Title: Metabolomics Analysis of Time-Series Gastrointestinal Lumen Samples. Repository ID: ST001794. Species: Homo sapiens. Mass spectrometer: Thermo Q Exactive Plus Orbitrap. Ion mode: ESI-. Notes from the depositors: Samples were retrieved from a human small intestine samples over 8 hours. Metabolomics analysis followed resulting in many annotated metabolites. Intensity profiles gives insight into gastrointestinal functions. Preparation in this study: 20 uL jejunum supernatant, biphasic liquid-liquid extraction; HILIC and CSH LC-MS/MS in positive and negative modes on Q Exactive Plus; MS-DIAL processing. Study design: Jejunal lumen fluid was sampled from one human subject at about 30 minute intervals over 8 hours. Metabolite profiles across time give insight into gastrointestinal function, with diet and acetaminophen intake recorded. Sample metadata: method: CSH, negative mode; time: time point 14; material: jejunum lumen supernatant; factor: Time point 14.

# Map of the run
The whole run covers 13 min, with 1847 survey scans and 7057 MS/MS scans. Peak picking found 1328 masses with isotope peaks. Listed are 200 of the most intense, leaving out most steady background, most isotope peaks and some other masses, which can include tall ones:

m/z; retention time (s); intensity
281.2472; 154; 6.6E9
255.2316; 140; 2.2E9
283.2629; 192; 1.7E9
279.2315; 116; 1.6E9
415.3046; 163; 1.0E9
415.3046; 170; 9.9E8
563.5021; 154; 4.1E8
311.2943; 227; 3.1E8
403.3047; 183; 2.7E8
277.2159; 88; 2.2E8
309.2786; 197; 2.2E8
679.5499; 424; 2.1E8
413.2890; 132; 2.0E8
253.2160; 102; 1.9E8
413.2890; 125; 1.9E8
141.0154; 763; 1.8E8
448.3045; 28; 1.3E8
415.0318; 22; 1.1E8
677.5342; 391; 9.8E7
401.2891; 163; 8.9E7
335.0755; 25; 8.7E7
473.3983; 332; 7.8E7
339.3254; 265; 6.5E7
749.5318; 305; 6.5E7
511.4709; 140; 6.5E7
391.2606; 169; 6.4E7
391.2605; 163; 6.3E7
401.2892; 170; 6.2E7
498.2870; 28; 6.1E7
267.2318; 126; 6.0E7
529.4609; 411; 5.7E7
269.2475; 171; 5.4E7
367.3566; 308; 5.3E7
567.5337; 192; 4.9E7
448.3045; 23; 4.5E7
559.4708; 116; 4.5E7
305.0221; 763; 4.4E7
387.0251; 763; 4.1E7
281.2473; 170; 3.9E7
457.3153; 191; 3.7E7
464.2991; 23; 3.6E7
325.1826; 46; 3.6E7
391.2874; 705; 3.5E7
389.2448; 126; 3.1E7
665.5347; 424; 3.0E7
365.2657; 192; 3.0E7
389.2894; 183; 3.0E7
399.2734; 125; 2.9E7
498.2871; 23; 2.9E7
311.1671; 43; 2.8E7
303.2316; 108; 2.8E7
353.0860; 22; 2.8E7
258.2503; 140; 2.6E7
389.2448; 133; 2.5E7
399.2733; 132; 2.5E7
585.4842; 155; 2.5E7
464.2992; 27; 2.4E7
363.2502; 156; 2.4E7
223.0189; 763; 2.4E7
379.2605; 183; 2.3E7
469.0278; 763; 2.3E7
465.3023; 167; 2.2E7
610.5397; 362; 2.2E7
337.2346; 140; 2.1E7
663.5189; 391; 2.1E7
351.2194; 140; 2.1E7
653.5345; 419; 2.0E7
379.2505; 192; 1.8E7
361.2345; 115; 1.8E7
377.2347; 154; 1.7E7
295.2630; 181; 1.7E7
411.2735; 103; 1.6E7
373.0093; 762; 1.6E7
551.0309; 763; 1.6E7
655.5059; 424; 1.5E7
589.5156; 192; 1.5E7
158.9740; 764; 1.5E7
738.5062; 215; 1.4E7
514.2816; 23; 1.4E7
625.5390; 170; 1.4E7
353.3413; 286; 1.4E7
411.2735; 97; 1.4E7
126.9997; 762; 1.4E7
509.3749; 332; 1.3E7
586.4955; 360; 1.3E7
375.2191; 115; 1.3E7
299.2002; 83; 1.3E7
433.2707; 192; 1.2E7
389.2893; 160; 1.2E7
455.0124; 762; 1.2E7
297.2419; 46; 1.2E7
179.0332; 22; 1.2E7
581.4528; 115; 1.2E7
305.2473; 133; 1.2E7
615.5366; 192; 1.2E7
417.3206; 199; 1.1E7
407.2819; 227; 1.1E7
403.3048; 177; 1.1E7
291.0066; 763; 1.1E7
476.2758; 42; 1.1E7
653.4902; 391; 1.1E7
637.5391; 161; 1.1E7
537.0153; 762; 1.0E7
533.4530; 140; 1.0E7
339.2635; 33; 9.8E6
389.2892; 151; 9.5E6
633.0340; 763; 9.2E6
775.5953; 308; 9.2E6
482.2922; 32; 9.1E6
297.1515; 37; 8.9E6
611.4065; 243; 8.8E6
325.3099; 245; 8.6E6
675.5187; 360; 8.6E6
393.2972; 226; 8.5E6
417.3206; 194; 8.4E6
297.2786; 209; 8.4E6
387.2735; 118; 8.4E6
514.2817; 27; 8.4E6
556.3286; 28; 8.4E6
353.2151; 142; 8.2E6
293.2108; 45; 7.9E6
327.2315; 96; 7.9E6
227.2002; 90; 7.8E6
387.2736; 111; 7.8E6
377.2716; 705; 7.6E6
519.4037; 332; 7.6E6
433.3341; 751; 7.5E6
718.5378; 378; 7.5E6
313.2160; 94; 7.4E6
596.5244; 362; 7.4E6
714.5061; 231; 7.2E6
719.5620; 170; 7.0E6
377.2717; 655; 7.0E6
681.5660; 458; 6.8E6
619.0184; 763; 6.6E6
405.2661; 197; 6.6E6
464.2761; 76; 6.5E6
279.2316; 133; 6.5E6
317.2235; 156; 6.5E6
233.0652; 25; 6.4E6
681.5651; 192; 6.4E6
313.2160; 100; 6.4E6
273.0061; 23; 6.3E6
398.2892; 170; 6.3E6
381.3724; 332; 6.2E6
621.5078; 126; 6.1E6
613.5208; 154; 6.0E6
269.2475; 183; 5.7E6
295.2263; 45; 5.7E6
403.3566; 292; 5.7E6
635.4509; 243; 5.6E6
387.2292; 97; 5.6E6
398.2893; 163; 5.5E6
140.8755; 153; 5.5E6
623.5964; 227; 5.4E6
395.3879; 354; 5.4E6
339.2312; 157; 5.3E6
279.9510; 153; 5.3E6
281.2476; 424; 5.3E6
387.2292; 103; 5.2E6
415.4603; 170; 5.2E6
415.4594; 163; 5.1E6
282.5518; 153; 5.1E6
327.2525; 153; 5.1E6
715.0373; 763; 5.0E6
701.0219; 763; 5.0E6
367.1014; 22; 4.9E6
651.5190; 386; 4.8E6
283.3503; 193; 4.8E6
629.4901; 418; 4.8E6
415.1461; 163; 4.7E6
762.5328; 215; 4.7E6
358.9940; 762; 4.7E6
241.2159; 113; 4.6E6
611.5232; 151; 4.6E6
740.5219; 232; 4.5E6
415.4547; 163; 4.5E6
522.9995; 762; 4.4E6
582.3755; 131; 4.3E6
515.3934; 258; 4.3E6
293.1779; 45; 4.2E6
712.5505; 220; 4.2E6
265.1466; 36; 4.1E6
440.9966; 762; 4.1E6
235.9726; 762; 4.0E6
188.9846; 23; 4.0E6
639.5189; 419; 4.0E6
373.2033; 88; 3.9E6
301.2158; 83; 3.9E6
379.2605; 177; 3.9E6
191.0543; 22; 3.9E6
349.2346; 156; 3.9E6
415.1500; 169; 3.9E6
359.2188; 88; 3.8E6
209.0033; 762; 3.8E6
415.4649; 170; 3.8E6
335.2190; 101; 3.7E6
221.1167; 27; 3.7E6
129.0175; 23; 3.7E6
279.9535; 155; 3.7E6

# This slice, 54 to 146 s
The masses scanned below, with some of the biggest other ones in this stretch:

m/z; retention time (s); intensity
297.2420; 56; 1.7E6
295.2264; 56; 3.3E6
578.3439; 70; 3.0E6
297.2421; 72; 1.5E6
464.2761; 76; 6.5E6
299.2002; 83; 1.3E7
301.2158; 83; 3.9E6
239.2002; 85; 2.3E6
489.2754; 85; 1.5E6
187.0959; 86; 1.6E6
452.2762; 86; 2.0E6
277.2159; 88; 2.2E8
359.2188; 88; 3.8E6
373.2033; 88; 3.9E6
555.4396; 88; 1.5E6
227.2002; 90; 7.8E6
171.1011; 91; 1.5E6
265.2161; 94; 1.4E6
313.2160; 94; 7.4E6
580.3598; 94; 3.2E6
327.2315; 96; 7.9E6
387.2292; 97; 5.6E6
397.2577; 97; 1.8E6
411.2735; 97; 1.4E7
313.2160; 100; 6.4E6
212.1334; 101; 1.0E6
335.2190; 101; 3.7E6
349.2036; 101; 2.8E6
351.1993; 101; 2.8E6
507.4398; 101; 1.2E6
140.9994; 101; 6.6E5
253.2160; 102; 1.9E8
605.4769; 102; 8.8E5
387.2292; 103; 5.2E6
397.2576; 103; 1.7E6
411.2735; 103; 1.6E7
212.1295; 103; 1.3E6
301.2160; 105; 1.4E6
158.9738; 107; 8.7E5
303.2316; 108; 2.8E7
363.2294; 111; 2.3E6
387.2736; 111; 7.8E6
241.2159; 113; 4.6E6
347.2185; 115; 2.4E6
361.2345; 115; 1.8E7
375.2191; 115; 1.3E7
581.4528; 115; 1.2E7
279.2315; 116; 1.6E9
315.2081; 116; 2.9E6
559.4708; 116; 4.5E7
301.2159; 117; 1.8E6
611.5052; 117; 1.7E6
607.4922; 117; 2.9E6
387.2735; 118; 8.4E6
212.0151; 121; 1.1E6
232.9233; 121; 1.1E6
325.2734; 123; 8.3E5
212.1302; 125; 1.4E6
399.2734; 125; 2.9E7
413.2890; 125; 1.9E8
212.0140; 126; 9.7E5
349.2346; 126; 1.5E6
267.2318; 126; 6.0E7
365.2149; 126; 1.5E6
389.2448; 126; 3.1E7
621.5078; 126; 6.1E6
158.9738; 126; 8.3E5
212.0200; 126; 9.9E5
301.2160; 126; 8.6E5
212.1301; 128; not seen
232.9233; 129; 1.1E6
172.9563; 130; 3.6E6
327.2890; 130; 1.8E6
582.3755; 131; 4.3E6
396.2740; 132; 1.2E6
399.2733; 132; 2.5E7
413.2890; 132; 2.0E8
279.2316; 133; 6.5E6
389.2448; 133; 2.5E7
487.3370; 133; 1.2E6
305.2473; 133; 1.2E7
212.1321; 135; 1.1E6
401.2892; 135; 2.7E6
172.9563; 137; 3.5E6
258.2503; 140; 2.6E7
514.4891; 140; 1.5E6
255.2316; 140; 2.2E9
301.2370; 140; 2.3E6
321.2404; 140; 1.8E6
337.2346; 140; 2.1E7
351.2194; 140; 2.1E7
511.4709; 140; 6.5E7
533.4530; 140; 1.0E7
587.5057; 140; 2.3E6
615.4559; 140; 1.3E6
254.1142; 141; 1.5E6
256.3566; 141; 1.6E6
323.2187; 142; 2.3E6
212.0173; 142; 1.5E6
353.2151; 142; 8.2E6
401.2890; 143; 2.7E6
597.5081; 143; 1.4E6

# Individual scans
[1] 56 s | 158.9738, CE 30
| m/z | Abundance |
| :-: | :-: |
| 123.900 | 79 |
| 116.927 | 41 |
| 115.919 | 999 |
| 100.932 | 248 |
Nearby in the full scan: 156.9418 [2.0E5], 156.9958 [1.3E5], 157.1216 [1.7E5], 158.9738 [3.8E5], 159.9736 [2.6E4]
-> Likely inorganic or metal-containing ion.

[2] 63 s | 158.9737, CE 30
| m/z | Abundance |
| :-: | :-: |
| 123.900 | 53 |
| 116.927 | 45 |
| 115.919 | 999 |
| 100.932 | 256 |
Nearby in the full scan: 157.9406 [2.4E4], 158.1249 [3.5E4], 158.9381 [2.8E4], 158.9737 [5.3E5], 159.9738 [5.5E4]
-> Likely inorganic or metal-containing ion.

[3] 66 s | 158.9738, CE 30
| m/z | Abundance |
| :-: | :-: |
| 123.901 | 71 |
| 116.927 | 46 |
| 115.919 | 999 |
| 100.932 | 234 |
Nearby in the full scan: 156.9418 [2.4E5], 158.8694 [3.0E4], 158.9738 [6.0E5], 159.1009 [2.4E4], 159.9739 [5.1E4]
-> Likely inorganic or metal-containing ion.

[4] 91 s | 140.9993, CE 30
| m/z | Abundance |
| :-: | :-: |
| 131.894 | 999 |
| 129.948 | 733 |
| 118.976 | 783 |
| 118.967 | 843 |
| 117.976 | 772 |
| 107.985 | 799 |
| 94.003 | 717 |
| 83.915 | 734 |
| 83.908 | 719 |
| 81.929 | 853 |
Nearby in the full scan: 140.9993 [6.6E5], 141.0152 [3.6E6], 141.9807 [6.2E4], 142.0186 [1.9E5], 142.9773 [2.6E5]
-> Likely inorganic or metal-containing ion. The spectrum may be mixed.

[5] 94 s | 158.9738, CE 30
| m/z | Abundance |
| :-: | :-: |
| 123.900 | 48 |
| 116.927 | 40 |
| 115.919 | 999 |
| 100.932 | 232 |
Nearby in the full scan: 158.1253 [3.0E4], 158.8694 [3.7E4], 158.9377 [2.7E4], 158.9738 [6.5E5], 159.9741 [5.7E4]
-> Likely inorganic or metal-containing ion.

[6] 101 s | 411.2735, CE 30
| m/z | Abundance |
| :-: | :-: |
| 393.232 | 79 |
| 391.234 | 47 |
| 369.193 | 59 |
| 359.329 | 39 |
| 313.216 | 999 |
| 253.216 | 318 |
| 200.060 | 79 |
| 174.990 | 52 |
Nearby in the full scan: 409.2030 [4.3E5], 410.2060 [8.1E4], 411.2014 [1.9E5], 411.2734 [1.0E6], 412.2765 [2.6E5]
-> The ion is C23H39O6-. This scan alone may not settle the call.
Assigned peaks: 253.216 C16H29O2- loss of C7H10O4; 313.216 C21H29O2-

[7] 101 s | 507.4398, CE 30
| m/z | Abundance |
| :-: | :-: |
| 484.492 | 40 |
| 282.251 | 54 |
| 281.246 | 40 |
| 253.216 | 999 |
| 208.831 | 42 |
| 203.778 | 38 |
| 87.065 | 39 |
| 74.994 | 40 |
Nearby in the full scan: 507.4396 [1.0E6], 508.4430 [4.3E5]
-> The ion is C32H59O4-. Likely class: Fatty Acyls.
Assigned peaks: 253.216 C16H29O2-

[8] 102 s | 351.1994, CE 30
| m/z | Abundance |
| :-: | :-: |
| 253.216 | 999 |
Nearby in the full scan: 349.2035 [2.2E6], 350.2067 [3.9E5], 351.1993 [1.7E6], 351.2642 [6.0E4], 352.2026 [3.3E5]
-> Ion formula probably C20H29O5-. The selected precursor is its M+2 isotope peak.

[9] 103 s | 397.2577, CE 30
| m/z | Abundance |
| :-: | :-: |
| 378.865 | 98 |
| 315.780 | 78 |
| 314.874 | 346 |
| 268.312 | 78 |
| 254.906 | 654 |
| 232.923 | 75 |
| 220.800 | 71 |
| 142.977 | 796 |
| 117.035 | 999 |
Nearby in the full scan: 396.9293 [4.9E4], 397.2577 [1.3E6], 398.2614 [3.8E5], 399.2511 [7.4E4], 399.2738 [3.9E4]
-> Elutes with scan 6, and together they fit one molecule, C21H36O4, as [M+CH3COO]- there and [M+HCOO]- here. That would make the ion C22H37O6-.

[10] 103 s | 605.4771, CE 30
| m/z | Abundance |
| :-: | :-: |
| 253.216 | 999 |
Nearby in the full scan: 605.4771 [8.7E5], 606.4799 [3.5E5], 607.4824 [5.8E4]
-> The ion is C37H65O6-. Likely class: Fatty Acyls.
Assigned peaks: 253.216 C16H29O2-

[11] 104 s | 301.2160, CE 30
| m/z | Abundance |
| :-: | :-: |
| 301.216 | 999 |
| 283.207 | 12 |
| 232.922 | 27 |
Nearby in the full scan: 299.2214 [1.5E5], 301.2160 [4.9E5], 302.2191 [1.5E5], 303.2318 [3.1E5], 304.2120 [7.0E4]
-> Ion formula probably C20H29O2-. This scan alone may not settle the call.

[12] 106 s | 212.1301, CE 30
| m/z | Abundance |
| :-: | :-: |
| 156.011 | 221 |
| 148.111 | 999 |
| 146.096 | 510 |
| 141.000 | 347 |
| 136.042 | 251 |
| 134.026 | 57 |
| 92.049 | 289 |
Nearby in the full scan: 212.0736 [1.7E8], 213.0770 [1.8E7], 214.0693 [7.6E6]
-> Formula: undetermined. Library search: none. The spectrum may be mixed.

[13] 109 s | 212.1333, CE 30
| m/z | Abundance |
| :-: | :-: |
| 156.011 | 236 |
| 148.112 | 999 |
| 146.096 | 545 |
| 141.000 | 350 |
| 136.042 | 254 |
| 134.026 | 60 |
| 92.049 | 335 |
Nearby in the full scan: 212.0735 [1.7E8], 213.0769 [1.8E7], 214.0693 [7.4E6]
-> Formula: undetermined. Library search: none. The spectrum may be mixed.

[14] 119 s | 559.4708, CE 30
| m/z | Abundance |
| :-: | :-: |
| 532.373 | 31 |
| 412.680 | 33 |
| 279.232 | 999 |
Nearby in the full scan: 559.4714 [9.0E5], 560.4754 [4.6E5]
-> The ion is C36H63O4-.
Assigned peaks: 279.232 C18H31O2-

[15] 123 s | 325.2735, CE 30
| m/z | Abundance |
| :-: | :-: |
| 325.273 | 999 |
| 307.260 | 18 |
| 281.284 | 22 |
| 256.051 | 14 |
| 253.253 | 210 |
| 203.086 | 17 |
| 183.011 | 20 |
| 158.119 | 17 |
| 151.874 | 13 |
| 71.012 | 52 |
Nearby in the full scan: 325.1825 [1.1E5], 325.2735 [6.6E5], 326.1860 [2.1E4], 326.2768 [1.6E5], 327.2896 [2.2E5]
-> The ion is C20H37O3-. This scan alone may not settle the call.
Assigned peaks: 253.253 C17H33O- loss of C3H4O2; 281.284 C19H37O- loss of CO2; 307.260 C20H35O2- loss of H2O; 325.273 C20H37O3- (precursor)

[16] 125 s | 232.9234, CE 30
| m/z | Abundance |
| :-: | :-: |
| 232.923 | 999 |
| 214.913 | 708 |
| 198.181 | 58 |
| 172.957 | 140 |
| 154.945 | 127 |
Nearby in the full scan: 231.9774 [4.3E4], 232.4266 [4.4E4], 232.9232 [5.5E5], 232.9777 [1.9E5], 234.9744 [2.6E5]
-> Likely inorganic or metal-containing ion.

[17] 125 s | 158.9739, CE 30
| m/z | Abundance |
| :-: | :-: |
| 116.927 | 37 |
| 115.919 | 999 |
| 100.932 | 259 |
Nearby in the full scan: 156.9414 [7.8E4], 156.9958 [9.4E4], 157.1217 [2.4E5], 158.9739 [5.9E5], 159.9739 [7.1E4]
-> Likely inorganic or metal-containing ion.

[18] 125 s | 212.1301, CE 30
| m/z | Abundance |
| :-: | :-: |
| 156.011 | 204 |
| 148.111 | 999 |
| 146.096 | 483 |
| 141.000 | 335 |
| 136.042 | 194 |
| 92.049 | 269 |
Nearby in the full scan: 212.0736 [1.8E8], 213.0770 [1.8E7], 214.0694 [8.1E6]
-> Formula: undetermined. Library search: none. The spectrum may be mixed.

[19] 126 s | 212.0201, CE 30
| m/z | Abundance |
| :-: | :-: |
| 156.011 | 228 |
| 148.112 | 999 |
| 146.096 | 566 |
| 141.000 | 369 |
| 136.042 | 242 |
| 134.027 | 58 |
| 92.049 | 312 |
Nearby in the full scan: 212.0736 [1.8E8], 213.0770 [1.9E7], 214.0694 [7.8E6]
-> Formula: undetermined. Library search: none. The spectrum may be mixed.

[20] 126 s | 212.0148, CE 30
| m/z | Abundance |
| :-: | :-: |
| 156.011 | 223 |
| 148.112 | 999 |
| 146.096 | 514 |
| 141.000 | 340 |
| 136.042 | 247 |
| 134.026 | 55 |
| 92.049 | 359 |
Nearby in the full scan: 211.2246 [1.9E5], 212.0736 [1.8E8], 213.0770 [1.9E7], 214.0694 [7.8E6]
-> Formula: undetermined. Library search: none. The spectrum may be mixed.

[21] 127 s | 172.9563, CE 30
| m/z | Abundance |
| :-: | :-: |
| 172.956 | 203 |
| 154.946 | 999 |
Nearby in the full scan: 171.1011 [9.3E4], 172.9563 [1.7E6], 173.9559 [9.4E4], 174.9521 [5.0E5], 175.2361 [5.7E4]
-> Ion formula probably C7H3Cl2O-. Possibly formed in the source.

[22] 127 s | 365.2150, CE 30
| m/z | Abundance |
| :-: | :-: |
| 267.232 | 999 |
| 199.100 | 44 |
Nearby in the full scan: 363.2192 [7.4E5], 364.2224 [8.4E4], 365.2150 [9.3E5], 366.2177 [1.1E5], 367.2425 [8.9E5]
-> Candidate ion formulas, none certain: C21H33O3S- 0.10. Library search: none.

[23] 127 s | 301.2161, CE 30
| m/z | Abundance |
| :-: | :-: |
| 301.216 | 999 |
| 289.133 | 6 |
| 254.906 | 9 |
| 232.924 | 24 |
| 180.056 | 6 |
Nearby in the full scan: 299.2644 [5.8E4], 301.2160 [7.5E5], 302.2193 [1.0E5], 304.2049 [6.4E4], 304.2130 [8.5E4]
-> Ion formula probably C20H29O2-.

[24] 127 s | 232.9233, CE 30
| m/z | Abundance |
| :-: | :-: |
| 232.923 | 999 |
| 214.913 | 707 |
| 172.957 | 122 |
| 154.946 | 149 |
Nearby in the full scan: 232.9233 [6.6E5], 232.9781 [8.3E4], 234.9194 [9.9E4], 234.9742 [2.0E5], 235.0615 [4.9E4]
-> Likely inorganic or metal-containing ion.

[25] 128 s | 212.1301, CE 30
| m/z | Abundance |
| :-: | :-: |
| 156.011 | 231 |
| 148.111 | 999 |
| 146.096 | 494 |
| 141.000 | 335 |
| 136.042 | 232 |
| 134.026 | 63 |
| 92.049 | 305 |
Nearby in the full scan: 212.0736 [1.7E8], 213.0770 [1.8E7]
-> Formula: undetermined. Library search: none. The spectrum may be mixed.

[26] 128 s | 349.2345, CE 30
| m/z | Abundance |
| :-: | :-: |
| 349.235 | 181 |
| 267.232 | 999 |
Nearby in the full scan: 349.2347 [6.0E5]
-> Ion formula probably C19H34NaO4-. This ion alone may not settle the call.
Assigned peaks: 267.232 C17H31O2- loss of C2H3NaO2; 349.235 C19H34NaO4- (precursor)

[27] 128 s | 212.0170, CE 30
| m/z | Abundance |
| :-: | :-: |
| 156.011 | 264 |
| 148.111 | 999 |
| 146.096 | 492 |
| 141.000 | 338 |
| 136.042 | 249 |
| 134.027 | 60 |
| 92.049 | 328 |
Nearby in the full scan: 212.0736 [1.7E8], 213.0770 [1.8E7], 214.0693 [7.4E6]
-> Formula: undetermined. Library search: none. The spectrum may be mixed.

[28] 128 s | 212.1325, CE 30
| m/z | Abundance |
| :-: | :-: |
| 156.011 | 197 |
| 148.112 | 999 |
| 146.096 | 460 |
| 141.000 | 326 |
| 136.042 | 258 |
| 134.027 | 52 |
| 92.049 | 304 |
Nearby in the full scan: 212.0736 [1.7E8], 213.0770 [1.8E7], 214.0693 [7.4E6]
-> Formula: undetermined. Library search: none. The spectrum may be mixed.

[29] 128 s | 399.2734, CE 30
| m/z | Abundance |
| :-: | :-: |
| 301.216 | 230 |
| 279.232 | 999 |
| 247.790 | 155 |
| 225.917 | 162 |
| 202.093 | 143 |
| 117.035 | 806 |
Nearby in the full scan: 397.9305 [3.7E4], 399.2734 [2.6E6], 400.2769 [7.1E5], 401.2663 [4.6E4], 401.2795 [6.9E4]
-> Tentatively the lipid MG 18:2 (C21H38O4, [M+HCOO]-).

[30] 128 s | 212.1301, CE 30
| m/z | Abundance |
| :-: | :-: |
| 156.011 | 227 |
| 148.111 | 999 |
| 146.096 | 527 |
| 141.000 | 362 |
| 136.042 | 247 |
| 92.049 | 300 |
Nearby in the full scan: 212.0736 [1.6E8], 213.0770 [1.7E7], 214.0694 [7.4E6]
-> Formula: undetermined. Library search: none. The spectrum may be mixed.

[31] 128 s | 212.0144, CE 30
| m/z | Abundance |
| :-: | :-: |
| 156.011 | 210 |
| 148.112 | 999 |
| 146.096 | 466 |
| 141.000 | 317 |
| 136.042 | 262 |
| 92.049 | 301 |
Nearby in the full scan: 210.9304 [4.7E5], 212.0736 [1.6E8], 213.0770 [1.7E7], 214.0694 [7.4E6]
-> Formula: undetermined. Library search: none. The spectrum may be mixed.

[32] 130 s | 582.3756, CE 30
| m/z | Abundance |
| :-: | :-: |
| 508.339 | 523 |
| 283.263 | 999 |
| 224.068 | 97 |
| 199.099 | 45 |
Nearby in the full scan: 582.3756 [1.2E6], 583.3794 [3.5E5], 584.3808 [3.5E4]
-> Lipid LPC 18:0 (C26H54NO7P, [M+CH3COO]-), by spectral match. The spectrum gives chain length, not branching or attachment site. Belongs to lysophosphatidylcholine.
Assigned peaks: 224.068 C7H15NO5P-; 283.263 C18H35O2-; 508.339 C25H51NO7P- loss of C3H6O2

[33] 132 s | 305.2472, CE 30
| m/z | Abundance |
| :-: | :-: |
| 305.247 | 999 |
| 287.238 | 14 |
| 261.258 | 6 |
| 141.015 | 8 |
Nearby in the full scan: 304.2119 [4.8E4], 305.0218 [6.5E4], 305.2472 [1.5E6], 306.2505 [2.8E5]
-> The ion is C20H33O2-. Likely class: Fatty Acyls. Possibly formed in the source.
Assigned peaks: 261.258 C19H33- loss of CO2; 287.238 C20H31O- loss of H2O; 305.247 C20H33O2- (precursor)

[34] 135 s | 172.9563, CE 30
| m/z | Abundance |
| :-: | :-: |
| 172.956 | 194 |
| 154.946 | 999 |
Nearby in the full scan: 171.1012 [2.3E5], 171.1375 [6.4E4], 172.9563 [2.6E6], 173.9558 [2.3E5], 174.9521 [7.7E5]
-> The ion is C7H3Cl2O-. Possibly formed in the source.

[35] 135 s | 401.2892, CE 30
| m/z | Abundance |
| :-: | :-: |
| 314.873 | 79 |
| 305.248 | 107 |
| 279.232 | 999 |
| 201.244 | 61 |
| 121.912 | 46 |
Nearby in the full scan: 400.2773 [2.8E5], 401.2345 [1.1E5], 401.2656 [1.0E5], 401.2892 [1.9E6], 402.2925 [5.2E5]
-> The ion is C22H41O6-.
Assigned peaks: 279.232 C18H31O2- loss of C4H10O4; 305.248 C20H33O2-

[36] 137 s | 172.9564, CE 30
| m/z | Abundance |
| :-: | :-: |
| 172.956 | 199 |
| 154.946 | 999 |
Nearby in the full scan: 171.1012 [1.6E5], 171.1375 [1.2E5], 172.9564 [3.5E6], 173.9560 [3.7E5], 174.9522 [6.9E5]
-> The ion is C7H3Cl2O-. Possibly formed in the source.

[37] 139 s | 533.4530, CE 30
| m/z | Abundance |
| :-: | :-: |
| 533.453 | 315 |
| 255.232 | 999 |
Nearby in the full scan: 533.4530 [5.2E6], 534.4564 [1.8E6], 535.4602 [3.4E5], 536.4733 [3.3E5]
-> The ion is C32H62NaO4-. This ion alone may not settle the call.
Assigned peaks: 255.232 C16H31O2-; 533.453 C32H62NaO4- (precursor)

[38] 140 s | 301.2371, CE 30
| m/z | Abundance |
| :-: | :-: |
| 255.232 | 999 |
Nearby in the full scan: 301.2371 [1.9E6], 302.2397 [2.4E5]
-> The ion is C17H33O4-. Likely class: Fatty Acyls.
Assigned peaks: 255.232 C16H31O2- loss of CH2O2

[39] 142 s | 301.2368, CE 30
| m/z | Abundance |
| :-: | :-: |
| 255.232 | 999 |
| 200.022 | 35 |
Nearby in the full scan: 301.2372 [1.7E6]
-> The ion is C17H33O4-. Likely class: Fatty Acyls.
Assigned peaks: 255.232 C16H31O2- loss of CH2O2

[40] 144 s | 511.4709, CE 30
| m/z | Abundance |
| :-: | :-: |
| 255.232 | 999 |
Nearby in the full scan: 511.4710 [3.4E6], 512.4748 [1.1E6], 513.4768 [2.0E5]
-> Appears at about the same time as scan 38, and the two masses fit one molecule, C16H32O2, as [M+HCOO]- there and [2M-H]- here. The ion is then C32H63O4-.
Assigned peaks: 255.232 C16H31O2-

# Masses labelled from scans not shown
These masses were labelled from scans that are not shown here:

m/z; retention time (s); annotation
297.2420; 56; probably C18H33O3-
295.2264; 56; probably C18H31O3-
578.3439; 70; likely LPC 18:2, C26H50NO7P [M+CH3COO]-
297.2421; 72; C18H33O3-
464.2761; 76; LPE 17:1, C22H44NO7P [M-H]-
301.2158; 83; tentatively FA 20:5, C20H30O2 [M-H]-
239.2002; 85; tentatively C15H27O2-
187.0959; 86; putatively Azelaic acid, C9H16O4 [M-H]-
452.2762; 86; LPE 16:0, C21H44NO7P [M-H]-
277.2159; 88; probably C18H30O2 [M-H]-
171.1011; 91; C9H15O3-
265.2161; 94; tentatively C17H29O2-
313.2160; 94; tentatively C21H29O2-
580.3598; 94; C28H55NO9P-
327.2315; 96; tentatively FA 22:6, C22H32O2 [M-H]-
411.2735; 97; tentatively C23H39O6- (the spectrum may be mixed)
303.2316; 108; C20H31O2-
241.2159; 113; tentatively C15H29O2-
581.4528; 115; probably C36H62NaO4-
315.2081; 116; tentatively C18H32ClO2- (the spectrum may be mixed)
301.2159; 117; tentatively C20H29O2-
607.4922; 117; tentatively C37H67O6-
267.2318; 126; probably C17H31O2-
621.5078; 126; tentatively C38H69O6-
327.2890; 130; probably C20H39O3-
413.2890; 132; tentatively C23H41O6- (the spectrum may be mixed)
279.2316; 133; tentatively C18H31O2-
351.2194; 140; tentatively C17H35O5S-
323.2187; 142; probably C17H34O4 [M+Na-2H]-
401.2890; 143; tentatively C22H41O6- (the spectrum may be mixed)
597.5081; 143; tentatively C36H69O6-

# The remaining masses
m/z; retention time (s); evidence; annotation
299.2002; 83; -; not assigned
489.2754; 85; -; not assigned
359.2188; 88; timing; probably [M-H+CH3COONa]- of the molecule that gives 277.2159 (C18H30O2)
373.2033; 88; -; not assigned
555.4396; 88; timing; probably [2M-H]- of the molecule that gives 277.2159 (C18H30O2)
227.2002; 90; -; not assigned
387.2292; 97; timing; probably [M+Cl]- of the molecule that gives 411.2735 (tentatively C21H36O4)
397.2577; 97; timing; probably [M+HCOO]- of the molecule that gives 411.2735 (tentatively C21H36O4)
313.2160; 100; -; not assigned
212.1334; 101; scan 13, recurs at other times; not assigned (perhaps background, or a peak's tail)
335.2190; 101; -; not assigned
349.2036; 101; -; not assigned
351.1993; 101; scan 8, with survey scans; probably an isotope peak of 349.2036
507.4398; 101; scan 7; C32H59O4-
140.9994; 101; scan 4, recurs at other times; probably an inorganic or metal-containing ion (perhaps background, or a peak's tail)
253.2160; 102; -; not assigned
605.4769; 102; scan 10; C37H65O6-
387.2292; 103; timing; probably [M+Cl]- of the molecule that gives 411.2735 (C21H36O4)
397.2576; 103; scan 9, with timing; probably [M+HCOO]- of the molecule that gives 411.2735 (C21H36O4)
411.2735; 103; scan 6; probably C23H39O6-, which with 397.2576 and 387.2292 fits [M+CH3COO]- of C21H36O4
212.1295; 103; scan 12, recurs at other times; not assigned (perhaps background, or a peak's tail)
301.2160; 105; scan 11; tentatively C20H29O2-
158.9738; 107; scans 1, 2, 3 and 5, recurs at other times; probably an inorganic or metal-containing ion (perhaps background, or a peak's tail)
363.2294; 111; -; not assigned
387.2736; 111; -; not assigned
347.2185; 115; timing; probably [M-H+HCOONa]- of the molecule that gives 315.2081 (tentatively C18H32O2)
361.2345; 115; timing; probably [M-H+CH3COONa]- of the molecule that gives 315.2081 (tentatively C18H32O2)
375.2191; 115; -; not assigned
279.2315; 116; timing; probably [M-H]- of the molecule that gives 315.2081 (tentatively C18H32O2)
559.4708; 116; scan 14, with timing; probably [2M-H]- of the molecule that gives 315.2081 (tentatively C18H32O2)
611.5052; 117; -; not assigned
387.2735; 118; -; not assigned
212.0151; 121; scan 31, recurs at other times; not assigned (perhaps background, or a peak's tail)
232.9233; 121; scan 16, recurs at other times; probably an inorganic or metal-containing ion (perhaps background, or a peak's tail)
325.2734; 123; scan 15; probably C20H37O3-
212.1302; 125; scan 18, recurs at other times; not assigned (perhaps background, or a peak's tail)
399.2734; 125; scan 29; tentatively MG 18:2, C21H38O4 [M+HCOO]-
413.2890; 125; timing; probably [M+CH3COO]- of the molecule that gives 399.2734 (tentatively MG 18:2)
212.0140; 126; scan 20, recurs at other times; not assigned (perhaps background, or a peak's tail)
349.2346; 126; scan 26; tentatively C19H34NaO4-
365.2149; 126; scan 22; not assigned
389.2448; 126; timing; probably [M+Cl]- of the molecule that gives 399.2734 (tentatively MG 18:2)
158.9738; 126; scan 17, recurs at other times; probably an inorganic or metal-containing ion (perhaps background, or a peak's tail)
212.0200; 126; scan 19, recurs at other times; not assigned (perhaps background, or a peak's tail)
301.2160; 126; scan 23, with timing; C20H29O2-, probably an in-source fragment of the molecule that gives 399.2734 (tentatively MG 18:2)
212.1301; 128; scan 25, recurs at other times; not assigned (perhaps background, or a peak's tail)
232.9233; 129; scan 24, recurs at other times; probably an inorganic or metal-containing ion (perhaps background, or a peak's tail)
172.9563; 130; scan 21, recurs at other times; tentatively C7H3Cl2O- (perhaps background, or a peak's tail)
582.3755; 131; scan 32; putatively LPC 18:0, C26H54NO7P [M+CH3COO]-
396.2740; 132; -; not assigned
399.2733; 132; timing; probably [M+HCOO]- of the molecule that gives 413.2890 (tentatively C21H38O4)
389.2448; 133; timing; probably [M+Cl]- of the molecule that gives 413.2890 (tentatively C21H38O4)
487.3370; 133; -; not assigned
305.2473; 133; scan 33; C20H33O2-
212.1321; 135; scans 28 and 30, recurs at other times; not assigned (perhaps background, or a peak's tail)
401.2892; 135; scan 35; C22H41O6-
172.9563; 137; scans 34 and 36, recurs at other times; probably C7H3Cl2O- (perhaps background, or a peak's tail)
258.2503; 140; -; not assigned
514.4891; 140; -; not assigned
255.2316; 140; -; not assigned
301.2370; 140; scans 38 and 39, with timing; probably [M-H]- of the molecule that gives 323.2187 (C17H34O4)
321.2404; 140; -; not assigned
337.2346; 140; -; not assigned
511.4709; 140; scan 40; C32H63O4-
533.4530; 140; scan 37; probably C32H62NaO4-
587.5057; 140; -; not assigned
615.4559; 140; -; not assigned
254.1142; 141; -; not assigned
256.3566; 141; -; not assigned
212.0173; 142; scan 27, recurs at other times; not assigned (perhaps background, or a peak's tail)
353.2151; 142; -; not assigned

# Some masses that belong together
- At 88 s, 3 masses probably come from one molecule, C18H30O2: 277.2159 [M-H]-, 359.2188 [M-H+CH3COONa]- and 555.4396 [2M-H]-.
- At 97 s, 3 masses probably come from one molecule, C21H36O4: 411.2735 [M+CH3COO]-, 397.2577 [M+HCOO]- and 387.2292 [M+Cl]-.
- At 103 s, 3 masses probably come from one molecule, C21H36O4: 411.2735 [M+CH3COO]-, 397.2576 [M+HCOO]- and 387.2292 [M+Cl]-.
- At 116 s, 5 masses probably come from one molecule, C18H32O2: 315.2081 [M+Cl]-, 279.2315 [M-H]-, 347.2185 [M-H+HCOONa]-, 361.2345 [M-H+CH3COONa]- and 559.4708 [2M-H]-.
- At 125 s, 4 masses probably come from one molecule, tentatively MG 18:2 (C21H38O4): 399.2734 [M+HCOO]-, 413.2890 [M+CH3COO]-, 389.2448 [M+Cl]- and 301.2160 fragment.
- At 132 s, 3 masses probably come from one molecule, C21H38O4: 413.2890 [M+CH3COO]-, 399.2733 [M+HCOO]- and 389.2448 [M+Cl]-.
- At 142 s, 2 masses probably come from one molecule, C17H34O4: 323.2187 [M+Na-2H]- and 301.2370 [M-H]-.